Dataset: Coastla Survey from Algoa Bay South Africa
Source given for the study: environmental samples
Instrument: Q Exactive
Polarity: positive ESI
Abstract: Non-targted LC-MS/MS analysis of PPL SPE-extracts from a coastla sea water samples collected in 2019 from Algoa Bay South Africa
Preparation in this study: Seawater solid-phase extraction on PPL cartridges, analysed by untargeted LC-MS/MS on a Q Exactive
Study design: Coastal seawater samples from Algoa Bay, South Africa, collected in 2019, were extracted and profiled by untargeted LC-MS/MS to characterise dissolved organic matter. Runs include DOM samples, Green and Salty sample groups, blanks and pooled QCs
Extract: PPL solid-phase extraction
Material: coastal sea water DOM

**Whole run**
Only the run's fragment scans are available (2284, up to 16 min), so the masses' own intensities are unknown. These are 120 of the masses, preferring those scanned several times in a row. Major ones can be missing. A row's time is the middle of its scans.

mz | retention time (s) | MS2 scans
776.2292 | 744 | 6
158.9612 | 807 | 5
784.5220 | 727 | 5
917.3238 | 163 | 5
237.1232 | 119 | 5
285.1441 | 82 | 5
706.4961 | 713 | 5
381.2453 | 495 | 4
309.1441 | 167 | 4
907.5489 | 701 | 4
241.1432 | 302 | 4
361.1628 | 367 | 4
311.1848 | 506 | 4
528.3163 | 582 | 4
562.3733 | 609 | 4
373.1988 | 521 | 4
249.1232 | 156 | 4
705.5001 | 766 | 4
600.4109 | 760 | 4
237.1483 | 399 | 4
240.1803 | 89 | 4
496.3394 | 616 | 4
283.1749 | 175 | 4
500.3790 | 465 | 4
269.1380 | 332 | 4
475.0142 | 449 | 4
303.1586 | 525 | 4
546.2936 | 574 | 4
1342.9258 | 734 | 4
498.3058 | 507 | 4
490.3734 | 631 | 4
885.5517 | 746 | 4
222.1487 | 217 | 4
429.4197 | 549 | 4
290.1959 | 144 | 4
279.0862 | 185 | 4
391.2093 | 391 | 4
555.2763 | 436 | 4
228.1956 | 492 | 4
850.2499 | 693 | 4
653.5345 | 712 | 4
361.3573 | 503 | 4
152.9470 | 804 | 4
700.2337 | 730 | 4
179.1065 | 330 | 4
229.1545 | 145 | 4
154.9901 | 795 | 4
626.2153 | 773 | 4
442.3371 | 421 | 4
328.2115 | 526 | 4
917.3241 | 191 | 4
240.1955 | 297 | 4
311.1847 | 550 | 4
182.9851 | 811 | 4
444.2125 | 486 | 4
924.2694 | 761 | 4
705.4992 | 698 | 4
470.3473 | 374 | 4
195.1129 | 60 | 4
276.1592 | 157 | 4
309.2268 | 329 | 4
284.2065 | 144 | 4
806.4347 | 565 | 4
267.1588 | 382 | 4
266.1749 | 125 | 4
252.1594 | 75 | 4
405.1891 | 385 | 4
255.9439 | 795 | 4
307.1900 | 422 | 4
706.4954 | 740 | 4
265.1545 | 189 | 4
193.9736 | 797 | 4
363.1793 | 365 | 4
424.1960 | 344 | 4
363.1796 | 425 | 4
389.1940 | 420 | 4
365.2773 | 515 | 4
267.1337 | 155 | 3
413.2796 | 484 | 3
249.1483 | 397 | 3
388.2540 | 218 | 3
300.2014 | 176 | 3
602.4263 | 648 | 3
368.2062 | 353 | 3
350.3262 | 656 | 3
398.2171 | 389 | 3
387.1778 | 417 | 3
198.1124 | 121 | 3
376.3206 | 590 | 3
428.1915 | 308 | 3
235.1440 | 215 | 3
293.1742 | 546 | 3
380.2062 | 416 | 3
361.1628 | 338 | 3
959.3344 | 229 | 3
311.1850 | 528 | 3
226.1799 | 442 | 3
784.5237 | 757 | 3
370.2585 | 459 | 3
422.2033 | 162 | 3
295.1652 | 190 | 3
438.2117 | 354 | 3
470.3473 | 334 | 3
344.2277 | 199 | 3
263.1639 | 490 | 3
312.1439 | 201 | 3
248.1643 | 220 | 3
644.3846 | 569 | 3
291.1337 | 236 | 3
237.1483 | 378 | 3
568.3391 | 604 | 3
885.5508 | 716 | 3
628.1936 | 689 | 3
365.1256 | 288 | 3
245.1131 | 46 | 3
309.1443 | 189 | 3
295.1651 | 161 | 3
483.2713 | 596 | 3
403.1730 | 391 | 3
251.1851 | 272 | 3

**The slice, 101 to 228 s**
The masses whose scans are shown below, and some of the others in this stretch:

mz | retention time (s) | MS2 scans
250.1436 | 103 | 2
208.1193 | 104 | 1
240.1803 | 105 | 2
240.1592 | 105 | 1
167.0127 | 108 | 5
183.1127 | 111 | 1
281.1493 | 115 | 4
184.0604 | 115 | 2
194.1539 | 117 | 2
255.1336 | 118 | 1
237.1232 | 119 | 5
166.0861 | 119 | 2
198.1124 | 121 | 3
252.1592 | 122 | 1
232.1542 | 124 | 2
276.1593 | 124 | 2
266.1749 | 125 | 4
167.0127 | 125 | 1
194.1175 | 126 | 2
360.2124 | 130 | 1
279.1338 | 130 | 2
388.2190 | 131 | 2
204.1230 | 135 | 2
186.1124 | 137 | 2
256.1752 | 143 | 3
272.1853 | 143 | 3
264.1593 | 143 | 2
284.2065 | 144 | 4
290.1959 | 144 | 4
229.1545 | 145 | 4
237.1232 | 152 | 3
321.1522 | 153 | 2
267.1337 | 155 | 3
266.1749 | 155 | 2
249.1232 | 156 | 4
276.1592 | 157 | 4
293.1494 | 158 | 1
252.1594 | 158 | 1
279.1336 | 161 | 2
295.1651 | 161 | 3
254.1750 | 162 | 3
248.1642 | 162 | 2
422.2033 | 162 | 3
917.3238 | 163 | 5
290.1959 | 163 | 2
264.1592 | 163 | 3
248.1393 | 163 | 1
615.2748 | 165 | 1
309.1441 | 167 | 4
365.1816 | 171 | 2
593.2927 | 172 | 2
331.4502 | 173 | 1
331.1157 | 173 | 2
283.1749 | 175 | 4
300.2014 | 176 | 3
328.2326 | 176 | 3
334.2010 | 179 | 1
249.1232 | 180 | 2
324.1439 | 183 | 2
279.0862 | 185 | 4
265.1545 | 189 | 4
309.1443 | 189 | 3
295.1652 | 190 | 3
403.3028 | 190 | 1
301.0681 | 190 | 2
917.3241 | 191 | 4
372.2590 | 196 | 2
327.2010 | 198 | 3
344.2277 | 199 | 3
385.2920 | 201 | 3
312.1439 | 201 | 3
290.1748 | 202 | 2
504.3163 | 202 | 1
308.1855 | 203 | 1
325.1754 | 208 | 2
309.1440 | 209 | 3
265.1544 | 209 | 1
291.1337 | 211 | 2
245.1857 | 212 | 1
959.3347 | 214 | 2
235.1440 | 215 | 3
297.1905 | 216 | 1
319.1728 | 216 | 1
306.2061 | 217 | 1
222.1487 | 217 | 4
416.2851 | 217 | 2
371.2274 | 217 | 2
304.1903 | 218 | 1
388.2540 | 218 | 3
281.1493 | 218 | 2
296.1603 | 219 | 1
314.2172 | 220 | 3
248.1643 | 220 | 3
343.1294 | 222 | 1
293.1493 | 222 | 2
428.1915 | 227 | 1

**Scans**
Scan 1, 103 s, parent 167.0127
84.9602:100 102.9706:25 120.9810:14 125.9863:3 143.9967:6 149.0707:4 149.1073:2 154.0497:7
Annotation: Reads as inorganic or metal-containing ion.

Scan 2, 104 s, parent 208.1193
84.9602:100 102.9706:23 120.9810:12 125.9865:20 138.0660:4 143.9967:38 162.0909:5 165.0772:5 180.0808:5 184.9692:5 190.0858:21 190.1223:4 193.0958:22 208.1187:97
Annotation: Ion formula probably C9H14N5O+. This spectrum alone may not be enough to confirm it.

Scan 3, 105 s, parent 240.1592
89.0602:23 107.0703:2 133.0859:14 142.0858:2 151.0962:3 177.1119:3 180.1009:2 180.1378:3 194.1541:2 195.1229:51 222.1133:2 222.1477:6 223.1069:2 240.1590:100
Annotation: Ion formula probably C13H22NO3+. Another ion of the same compound would help confirm this.

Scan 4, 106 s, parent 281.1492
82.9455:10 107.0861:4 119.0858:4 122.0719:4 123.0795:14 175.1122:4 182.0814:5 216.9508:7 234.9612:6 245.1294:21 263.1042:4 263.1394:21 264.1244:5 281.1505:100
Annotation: Ion formula C14H21N2O4+; adduct and structure open. This scan alone may not settle the call.
Assigned peaks: 281.1505 C14H21N2O4+ (precursor); 264.1244 C14H18NO4+ loss of NH3; 263.1394 C14H19N2O3+ loss of H2O; 245.1294 C14H17N2O2+ loss of 2 H2O; 182.0814 C9H12NO3+ loss of C5H9NO; 175.1122 C12H15O+; 122.0719 C8H10O+•; 119.0858 C9H11+; 107.0861 C8H11+

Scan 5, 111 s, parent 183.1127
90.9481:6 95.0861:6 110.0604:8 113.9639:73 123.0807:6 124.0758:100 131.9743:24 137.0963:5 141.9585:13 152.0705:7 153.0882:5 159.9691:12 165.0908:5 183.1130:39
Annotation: Ion formula probably C9H15N2O2+.

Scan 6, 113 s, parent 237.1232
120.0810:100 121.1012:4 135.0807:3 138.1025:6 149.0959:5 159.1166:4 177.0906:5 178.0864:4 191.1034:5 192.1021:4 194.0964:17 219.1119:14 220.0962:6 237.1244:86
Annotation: Likely formula C12H16N2O3 ([M+H]+, ion C12H17N2O3+).
Assigned peaks: 237.1244 C12H17N2O3+ (precursor); 177.0906 C11H13O2+ loss of CH4N2O; 149.0959 C10H13O+ loss of C2H4N2O2; 121.1012 C9H13+; 120.0810 C8H10N+

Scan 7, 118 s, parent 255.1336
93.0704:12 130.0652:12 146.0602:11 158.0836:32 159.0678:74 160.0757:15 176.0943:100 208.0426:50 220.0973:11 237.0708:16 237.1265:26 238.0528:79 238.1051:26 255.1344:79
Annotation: Ion formula probably C12H19N2O4+.
Assigned peaks: 255.1344 C12H19N2O4+ (precursor); 220.0973 C12H14NO3+ loss of H2O + NH3; 176.0943 C10H12N2O+•; 160.0757 C10H10NO+; 159.0678 C10H9NO+•; 158.0836 C10H10N2+•; 146.0602 C9H8NO+; 130.0652 C9H8N+; 93.0704 C7H9+

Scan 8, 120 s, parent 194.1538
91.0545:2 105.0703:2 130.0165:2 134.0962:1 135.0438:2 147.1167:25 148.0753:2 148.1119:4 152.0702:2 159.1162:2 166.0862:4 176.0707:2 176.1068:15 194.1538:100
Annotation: Likely formula C12H19NO ([M+H]+, ion C12H20NO+).
Assigned peaks: 194.1538 C12H20NO+ (precursor); 159.1162 C12H15+ loss of H2O + NH3; 148.1119 C10H14N+ loss of C2H6O; 147.1167 C11H15+ loss of CH5NO; 134.0962 C9H12N+ loss of C3H8O; 105.0703 C8H9+ loss of C4H11NO; 91.0545 C7H7+

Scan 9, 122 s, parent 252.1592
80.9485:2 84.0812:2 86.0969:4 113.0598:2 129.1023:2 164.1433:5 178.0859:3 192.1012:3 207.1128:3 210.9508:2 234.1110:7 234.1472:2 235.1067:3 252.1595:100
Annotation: Ion formula probably C14H22NO3+.

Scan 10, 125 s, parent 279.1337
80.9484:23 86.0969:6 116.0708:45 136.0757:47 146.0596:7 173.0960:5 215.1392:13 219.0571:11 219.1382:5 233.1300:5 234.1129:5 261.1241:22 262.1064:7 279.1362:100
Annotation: Tentatively tyrosyl-proline, NC(Cc1ccc(O)cc1)C(=O)N1CCCC1C(=O)O or a related isomer (C14H18N2O4, [M+H]+). Class: Carboxylic acids and derivatives.
Assigned peaks: 279.1362 C14H19N2O4+ (precursor); 261.1241 C14H17N2O3+ loss of H2O; 234.1129 C13H16NO3+ loss of CH3NO; 173.0960 C12H13O+; 146.0596 C9H8NO+; 136.0757 C8H10NO+; 116.0708 C5H10NO2+; 86.0969 C5H12N+
Chance of each structure for C14H18N2O4 [M+H]+: tyrosyl-proline, NC(Cc1ccc(O)cc1)C(=O)N1CCCC1C(=O)O: 0.22; none of these: 0.78

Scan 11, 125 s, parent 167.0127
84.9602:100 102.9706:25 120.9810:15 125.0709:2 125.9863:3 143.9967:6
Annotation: Reads as inorganic or metal-containing ion.

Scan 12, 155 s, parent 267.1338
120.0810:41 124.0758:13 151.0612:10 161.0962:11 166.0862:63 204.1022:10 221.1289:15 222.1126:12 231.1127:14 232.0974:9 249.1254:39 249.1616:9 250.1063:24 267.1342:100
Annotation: Ion formula C13H19N2O4+; adduct and structure open.
Assigned peaks: 267.1342 C13H19N2O4+ (precursor); 232.0974 C13H14NO3+ loss of H2O + NH3; 231.1127 C13H15N2O2+ loss of 2 H2O; 222.1126 C12H16NO3+ loss of CH3NO; 221.1289 C12H17N2O2+ loss of CH2O2; 204.1022 C12H14NO2+ loss of CH5NO2; 166.0862 C9H12NO2+; 161.0962 C11H13O+; 124.0758 C7H10NO+; 120.0810 C8H10N+

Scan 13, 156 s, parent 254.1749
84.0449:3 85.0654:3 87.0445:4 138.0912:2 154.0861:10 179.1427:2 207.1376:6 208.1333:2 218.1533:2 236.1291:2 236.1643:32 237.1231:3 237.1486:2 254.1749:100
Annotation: Ion formula C14H24NO3+; adduct and structure open.
Assigned peaks: 254.1749 C14H24NO3+ (precursor); 237.1486 C14H21O3+ loss of NH3; 236.1643 C14H22NO2+ loss of H2O; 208.1333 C12H18NO2+ loss of C2H6O; 207.1376 C13H19O2+ loss of CH5NO; 179.1427 C12H19O+ loss of C2H5NO2; 154.0861 C8H12NO2+; 138.0912 C8H12NO+; 87.0445 C4H7O2+; 85.0654 C5H9O+; 84.0449 C4H6NO+

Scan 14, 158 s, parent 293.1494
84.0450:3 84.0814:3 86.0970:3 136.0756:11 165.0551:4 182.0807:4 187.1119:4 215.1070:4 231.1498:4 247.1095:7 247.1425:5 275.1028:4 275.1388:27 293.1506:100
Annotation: Ion formula C15H21N2O4+; adduct and structure open.
Assigned peaks: 293.1506 C15H21N2O4+ (precursor); 275.1388 C15H19N2O3+ loss of H2O; 231.1498 C14H19N2O+ loss of CH2O3; 215.1070 C14H15O2+ loss of CH6N2O2; 187.1119 C13H15O+; 182.0807 C9H12NO3+; 165.0551 C9H9O3+; 136.0756 C8H10NO+; 86.0970 C5H12N+; 84.0814 C5H10N+; 84.0450 C4H6NO+

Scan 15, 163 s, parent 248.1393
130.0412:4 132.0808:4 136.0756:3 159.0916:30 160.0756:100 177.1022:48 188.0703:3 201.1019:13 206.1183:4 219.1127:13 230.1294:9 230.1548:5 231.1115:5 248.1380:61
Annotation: Tentatively 3-amino-N-[2-(5-hydroxy-1H-indol-3-yl)ethyl]propanamide, NCCC(=O)NCCc1c[nH]c2ccc(O)cc12 (C13H17N3O2, [M+H]+). Class: Indoles and derivatives.
Assigned peaks: 248.1380 C13H18N3O2+ (precursor); 230.1294 C13H16N3O+ loss of H2O; 219.1127 C12H15N2O2+ loss of CH3N; 201.1019 C12H13N2O+ loss of CH5NO; 177.1022 C10H13N2O+ loss of C3H5NO; 160.0756 C10H10NO+ loss of C3H8N2O; 159.0916 C10H11N2+ loss of C3H7NO2; 132.0808 C9H10N+; 130.0412 C7H4N3+
Chance of each structure for C13H17N3O2 [M+H]+: 3-amino-N-[2-(5-hydroxy-1H-indol-3-yl)ethyl]propanamide, NCCC(=O)NCCc1c[nH]c2ccc(O)cc12: 0.68; none of these: 0.32

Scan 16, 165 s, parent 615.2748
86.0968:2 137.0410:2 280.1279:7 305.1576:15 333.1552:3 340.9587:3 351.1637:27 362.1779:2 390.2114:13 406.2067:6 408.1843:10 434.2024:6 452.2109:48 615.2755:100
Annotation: Likely formula C27H40N6O9 ([M+Na]+, ion C27H40N6NaO9+). Class: Polypeptides. Another ion of the same compound would help confirm this.
Assigned peaks: 615.2755 C27H40N6NaO9+ (precursor); 434.2024 C18H29N5NaO6+; 333.1552 C15H25O8+; 280.1279 C11H19N3NaO4+; 86.0968 C5H12N+

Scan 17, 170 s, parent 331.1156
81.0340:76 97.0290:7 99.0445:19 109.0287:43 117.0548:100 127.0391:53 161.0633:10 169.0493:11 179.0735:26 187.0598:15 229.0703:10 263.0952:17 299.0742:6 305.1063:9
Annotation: Fragments with one fitting formula: 127.0391 C6H7O3+, 117.0548 C5H9O3+, 109.0287 C6H5O2+, 99.0445 C5H7O2+, 97.0290 C5H5O2+, 81.0340 C5H5O+.

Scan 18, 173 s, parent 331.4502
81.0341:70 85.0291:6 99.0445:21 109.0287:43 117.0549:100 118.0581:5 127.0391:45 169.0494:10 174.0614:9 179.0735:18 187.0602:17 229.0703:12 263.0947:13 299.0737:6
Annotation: Fragments with one fitting formula: 127.0391 C6H7O3+, 117.0549 C5H9O3+, 109.0287 C6H5O2+, 99.0445 C5H7O2+, 81.0341 C5H5O+.

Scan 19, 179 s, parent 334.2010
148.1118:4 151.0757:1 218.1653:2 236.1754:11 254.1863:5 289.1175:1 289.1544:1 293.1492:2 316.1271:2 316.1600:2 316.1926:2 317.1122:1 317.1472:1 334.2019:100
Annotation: Ion formula probably C19H28NO4+. This spectrum alone may not be enough to confirm it.

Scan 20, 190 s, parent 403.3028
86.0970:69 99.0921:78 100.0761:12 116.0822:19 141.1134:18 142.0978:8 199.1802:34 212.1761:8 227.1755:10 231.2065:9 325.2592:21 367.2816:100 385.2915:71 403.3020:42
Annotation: Ion formula probably C18H39N6O4+. Another ion of the same compound would help confirm this.
Assigned peaks: 403.3020 C18H39N6O4+ (precursor); 367.2816 C18H35N6O2+ loss of 2 H2O; 231.2065 C12H27N2O2+; 227.1755 C12H23N2O2+; 212.1761 C11H22N3O+; 199.1802 C11H23N2O+; 142.0978 C6H12N3O+; 141.1134 C6H13N4+; 116.0822 C4H10N3O+; 100.0761 C5H10NO+; 99.0921 C5H11N2+; 86.0970 C5H12N+

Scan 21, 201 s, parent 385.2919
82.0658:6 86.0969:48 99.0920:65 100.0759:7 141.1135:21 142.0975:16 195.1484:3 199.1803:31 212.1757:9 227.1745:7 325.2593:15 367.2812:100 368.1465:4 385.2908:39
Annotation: Likely formula C18H36N6O3 ([M+H]+, ion C18H37N6O3+). Class: Carboxylic acids and derivatives.
Assigned peaks: 385.2908 C18H37N6O3+ (precursor); 212.1757 C11H22N3O+; 199.1803 C11H23N2O+; 142.0975 C6H12N3O+; 141.1135 C6H13N4+; 100.0759 C5H10NO+; 99.0920 C5H11N2+; 86.0969 C5H12N+; 82.0658 C5H8N+
Chance of each structure for C18H36N6O3 [M+H]+: CC(C)CC(N)C(=O)NC(CC(C)C)C(=O)NC(C=O)CCCN=C(N)N: 0.18; CCC(C)C(NC(=O)C(N)CC(C)C)C(=O)NC(C=O)CCCN=C(N)N: 0.03; none of these: 0.79

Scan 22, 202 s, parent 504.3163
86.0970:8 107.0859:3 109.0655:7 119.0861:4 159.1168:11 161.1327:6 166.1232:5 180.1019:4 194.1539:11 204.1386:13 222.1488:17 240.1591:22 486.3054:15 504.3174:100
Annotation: Fragments with one fitting formula: 166.1232 C10H16NO+, 161.1327 C12H17+, 159.1168 C12H15+, 119.0861 C9H11+, 109.0655 C7H9O+, 107.0859 C8H11+, 86.0970 C5H12N+.

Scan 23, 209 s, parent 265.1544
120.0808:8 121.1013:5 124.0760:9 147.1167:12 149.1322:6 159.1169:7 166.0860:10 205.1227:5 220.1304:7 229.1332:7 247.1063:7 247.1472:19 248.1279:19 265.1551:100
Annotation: Ion formula probably C14H21N2O3+.
Assigned peaks: 265.1551 C14H21N2O3+ (precursor); 248.1279 C14H18NO3+ loss of NH3; 229.1332 C14H17N2O+ loss of 2 H2O; 205.1227 C13H17O2+ loss of CH4N2O; 166.0860 C9H12NO2+ loss of C5H9NO; 159.1169 C12H15+; 149.1322 C11H17+; 147.1167 C11H15+; 124.0760 C7H10NO+; 121.1013 C9H13+; 120.0808 C8H10N+

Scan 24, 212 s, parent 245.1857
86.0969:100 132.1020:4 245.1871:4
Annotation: Tentatively Leucylleucine, CC(C)CC(N)C(=O)NC(CC(C)C)C(=O)O or a related isomer (C12H24N2O3, [M+H]+). Class: Carboxylic acids and derivatives.
Assigned peaks: 245.1871 C12H25N2O3+ (precursor); 132.1020 C6H14NO2+; 86.0969 C5H12N+

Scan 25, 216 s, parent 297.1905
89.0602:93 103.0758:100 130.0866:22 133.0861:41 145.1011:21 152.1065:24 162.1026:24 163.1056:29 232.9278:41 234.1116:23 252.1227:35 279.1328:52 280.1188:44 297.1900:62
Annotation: Ion formula probably C13H29O7+.

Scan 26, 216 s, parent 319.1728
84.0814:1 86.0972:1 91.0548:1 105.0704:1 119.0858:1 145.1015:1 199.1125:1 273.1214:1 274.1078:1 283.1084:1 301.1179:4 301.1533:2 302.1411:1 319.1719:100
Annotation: Fragments with one fitting formula: 145.1015 C11H13+, 119.0858 C9H11+, 105.0704 C8H9+, 91.0548 C7H7+. Possible markers: 91.0548 (benzyl or tropylium).

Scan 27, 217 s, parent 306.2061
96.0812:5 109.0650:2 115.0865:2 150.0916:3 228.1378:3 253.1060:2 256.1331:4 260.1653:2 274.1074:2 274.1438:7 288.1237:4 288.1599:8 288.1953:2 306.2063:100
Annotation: Ion formula probably C18H28NO3+. This scan alone may not settle the call.

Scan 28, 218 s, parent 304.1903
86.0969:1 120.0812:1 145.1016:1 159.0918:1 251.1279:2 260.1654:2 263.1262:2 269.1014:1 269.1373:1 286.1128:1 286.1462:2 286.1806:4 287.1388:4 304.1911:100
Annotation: Ion formula probably C18H26NO3+.
Assigned peaks: 304.1911 C18H26NO3+ (precursor); 286.1806 C18H24NO2+ loss of H2O; 260.1654 C16H22NO2+ loss of C2H4O; 145.1016 C11H13+; 120.0812 C8H10N+; 86.0969 C5H12N+

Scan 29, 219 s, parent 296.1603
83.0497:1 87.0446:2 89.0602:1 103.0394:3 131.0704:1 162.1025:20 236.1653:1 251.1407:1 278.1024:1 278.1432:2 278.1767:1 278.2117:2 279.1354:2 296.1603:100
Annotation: Ion formula probably C14H22N3O4+.
Assigned peaks: 296.1603 C14H22N3O4+ (precursor); 279.1354 C14H19N2O4+ loss of NH3; 162.1025 C9H12N3+; 131.0704 C6H11O3+; 103.0394 C4H7O3+; 87.0446 C4H7O2+; 83.0497 C5H7O+

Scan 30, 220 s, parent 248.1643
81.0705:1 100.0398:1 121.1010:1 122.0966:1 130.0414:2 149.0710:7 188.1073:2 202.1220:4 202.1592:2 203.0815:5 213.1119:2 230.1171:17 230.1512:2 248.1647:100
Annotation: Ion formula probably C15H22NO2+.

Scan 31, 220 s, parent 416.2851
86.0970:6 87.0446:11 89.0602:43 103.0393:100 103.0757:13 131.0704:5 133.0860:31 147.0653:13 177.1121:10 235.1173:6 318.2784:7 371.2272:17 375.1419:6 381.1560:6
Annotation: Ion formula probably C18H42NO9+.
Assigned peaks: 177.1121 C8H17O4+; 147.0653 C6H11O4+; 133.0860 C6H13O3+; 131.0704 C6H11O3+; 103.0757 C5H11O2+; 103.0393 C4H7O3+; 89.0602 C4H9O2+; 87.0446 C4H7O2+

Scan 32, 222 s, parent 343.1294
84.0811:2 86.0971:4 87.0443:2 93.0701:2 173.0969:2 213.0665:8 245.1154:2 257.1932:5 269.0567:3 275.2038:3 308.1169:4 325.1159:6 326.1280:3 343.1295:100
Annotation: Fragments with one fitting formula: 93.0701 C7H9+, 87.0443 C4H7O2+, 86.0971 C5H12N+, 84.0811 C5H10N+. Possible markers: 86.0971 (leucine or isoleucine immonium), 84.0811 (lysine or pipecolate immonium).

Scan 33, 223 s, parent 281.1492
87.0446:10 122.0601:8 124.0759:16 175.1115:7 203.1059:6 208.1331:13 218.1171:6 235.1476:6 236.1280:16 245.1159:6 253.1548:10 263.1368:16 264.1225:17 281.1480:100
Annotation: Precursor loses NH3 to 264.1225, CO to 253.1548, CH3NO to 236.1280. Fragments with one fitting formula: 124.0759 C7H10NO+, 122.0601 C7H8NO+, 87.0446 C4H7O2+.

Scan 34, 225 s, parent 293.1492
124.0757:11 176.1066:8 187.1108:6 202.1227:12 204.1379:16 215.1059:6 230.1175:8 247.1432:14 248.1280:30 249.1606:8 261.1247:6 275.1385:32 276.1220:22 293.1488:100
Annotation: Likely formula C15H20N2O4 ([M+H]+, ion C15H21N2O4+).
Assigned peaks: 293.1488 C15H21N2O4+ (precursor); 261.1247 C14H17N2O3+ loss of CH4O; 249.1606 C14H21N2O2+ loss of CO2; 248.1280 C14H18NO3+ loss of CH3NO; 230.1175 C14H16NO2+ loss of CH5NO2; 204.1379 C13H18NO+ loss of C2H3NO3; 202.1227 C13H16NO+ loss of C2H5NO3; 176.1066 C11H14NO+; 124.0757 C7H10NO+
Chance of each structure for C15H20N2O4 [M+H]+: Epiderstatin, CC1CC(C)C(O)=NC1=CC(=O)CC1CC(=O)N=C(O)C1: 0.10; Bripiodionen, CC(C)C1OC(=C2C(=O)C(CC(N)=O)N=C2O)C=CC1C: 0.06; none of these: 0.84

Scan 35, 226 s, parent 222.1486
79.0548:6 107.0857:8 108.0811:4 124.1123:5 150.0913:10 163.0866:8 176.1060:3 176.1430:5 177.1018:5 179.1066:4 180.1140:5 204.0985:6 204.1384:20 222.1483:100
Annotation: Ion formula probably C13H20NO2+.
Assigned peaks: 222.1483 C13H20NO2+ (precursor); 204.1384 C13H18NO+ loss of H2O; 180.1140 C11H16O2+•; 179.1066 C11H15O2+ loss of C2H5N; 176.1430 C12H18N+ loss of CH2O2; 150.0913 C9H12NO+ loss of C4H8O; 124.1123 C8H14N+ loss of C5H6O2; 108.0811 C7H10N+; 107.0857 C8H11+; 79.0548 C6H7+

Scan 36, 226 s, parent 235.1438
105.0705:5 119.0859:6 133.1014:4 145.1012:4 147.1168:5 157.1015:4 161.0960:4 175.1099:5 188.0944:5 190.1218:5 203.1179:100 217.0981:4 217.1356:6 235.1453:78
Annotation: Ion formula C13H19N2O2+; adduct and structure open.
Assigned peaks: 235.1453 C13H19N2O2+ (precursor); 203.1179 C12H15N2O+ loss of CH4O; 161.0960 C11H13O+ loss of C2H6N2O; 147.1168 C11H15+ loss of C2H4N2O2; 145.1012 C11H13+ loss of C2H6N2O2; 133.1014 C10H13+; 119.0859 C9H11+; 105.0705 C8H9+

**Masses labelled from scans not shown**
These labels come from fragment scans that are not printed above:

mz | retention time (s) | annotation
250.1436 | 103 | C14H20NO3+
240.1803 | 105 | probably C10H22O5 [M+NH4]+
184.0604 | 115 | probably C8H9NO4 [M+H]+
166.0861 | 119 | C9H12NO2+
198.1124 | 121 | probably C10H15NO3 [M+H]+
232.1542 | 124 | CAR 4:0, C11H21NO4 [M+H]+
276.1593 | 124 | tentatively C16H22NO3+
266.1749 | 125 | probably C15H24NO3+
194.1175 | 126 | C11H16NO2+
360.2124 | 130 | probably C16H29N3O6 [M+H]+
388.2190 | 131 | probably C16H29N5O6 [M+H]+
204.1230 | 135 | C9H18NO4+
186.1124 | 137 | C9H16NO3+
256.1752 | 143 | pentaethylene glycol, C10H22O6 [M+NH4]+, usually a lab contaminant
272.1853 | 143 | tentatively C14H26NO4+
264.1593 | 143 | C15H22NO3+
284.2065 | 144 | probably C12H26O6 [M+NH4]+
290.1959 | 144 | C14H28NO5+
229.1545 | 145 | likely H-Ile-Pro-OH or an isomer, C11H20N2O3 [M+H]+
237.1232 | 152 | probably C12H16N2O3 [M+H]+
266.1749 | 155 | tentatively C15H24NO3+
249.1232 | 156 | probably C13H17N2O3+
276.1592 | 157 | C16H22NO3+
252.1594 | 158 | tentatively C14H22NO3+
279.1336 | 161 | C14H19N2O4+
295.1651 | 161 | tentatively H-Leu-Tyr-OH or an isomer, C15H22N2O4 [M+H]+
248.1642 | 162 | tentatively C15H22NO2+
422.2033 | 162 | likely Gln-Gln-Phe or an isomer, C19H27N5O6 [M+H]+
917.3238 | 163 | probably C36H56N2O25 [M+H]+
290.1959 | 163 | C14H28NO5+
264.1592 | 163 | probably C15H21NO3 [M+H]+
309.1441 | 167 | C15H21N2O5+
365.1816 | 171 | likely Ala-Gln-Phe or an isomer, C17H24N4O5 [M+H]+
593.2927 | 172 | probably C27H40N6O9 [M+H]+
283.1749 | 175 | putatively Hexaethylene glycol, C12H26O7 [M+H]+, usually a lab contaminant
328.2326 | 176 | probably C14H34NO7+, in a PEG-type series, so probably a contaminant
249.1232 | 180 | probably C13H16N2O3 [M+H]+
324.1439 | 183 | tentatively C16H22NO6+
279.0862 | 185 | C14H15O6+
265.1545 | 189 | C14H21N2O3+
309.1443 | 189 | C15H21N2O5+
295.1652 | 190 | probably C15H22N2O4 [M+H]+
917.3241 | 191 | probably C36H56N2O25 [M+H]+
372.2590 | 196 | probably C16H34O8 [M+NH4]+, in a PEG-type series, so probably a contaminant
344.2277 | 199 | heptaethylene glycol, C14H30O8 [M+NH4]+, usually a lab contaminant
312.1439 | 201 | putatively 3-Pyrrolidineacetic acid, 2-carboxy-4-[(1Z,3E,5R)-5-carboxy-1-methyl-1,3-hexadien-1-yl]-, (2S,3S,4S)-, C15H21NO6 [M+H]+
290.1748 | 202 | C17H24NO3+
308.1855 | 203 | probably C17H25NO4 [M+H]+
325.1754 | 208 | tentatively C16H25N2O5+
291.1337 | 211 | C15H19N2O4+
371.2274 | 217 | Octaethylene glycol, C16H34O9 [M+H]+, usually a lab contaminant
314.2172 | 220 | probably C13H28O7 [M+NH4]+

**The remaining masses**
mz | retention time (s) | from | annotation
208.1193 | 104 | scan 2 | tentatively C9H14N5O+
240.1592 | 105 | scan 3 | tentatively C13H22NO3+
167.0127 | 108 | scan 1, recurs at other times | probably an inorganic or metal-containing ion (perhaps background, or a peak's tail)
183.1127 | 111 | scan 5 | tentatively C9H15N2O2+
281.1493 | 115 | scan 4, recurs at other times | probably C14H21N2O4+ (perhaps background, or a peak's tail)
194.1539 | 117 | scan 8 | probably C12H19NO [M+H]+
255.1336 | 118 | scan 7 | tentatively C12H19N2O4+
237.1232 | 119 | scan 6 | probably C12H16N2O3 [M+H]+
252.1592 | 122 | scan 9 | tentatively C14H22NO3+
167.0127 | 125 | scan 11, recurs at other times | probably an inorganic or metal-containing ion (perhaps background, or a peak's tail)
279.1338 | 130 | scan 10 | tentatively tyrosyl-proline or an isomer, C14H18N2O4 [M+H]+
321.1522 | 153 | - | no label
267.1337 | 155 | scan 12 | C13H19N2O4+
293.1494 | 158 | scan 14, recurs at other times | C15H21N2O4+ (perhaps background, or a peak's tail)
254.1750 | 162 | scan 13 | C14H24NO3+
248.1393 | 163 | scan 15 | tentatively 3-amino-N-[2-(5-hydroxy-1H-indol-3-yl)ethyl]propanamide, C13H17N3O2 [M+H]+
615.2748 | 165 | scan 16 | probably C27H40N6O9 [M+Na]+
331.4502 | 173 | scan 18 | no label
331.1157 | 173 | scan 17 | no label
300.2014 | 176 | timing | probably [M+NH4]+ of the molecule that gives 283.1749 (putatively Hexaethylene glycol), usually a lab contaminant
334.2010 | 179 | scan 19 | tentatively C19H28NO4+
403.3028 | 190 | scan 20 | tentatively C18H39N6O4+
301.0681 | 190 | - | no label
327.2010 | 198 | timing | probably [M+H]+ of the molecule that gives 344.2277 (heptaethylene glycol), usually a lab contaminant
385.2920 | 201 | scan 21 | probably C18H36N6O3 [M+H]+
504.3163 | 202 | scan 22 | no label
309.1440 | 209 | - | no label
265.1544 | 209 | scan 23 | tentatively C14H21N2O3+
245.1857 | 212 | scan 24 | tentatively Leucylleucine or an isomer, C12H24N2O3 [M+H]+
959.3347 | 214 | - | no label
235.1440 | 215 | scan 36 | C13H19N2O2+
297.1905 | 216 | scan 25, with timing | probably [M+H]+ of the molecule that gives 314.2172 (C13H28O7)
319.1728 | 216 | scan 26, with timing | probably [M+Na]+ of the molecule that gives 314.2172 (C13H28O7)
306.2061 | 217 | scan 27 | tentatively C18H28NO3+
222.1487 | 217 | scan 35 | tentatively C13H20NO2+
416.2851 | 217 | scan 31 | tentatively C18H42NO9+, in a PEG-type series, so probably a contaminant
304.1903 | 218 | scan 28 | tentatively C18H26NO3+
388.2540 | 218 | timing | probably [M+NH4]+ of the molecule that gives 371.2274 (Octaethylene glycol), usually a lab contaminant
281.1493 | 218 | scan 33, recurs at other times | no label (perhaps background, or a peak's tail)
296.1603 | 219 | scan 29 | tentatively C14H22N3O4+
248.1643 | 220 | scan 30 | tentatively C15H22NO2+
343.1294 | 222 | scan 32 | no label
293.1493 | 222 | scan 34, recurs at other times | probably C15H20N2O4 [M+H]+ (perhaps background, or a peak's tail)
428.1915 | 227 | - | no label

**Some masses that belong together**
- At 175 s, 2 masses probably come from one molecule, putatively Hexaethylene glycol (C12H26O7), usually a lab contaminant: 283.1749 [M+H]+ and 300.2014 [M+NH4]+.
- At 199 s, 2 masses probably come from one molecule, heptaethylene glycol (C14H30O8), usually a lab contaminant: 344.2277 [M+NH4]+ and 327.2010 [M+H]+.
- At 217 s, 2 masses probably come from one molecule, Octaethylene glycol (C16H34O9), usually a lab contaminant: 371.2274 [M+H]+ and 388.2540 [M+NH4]+.
- At 220 s, 3 masses probably come from one molecule, C13H28O7: 314.2172 [M+NH4]+, 297.1905 [M+H]+ and 319.1728 [M+Na]+.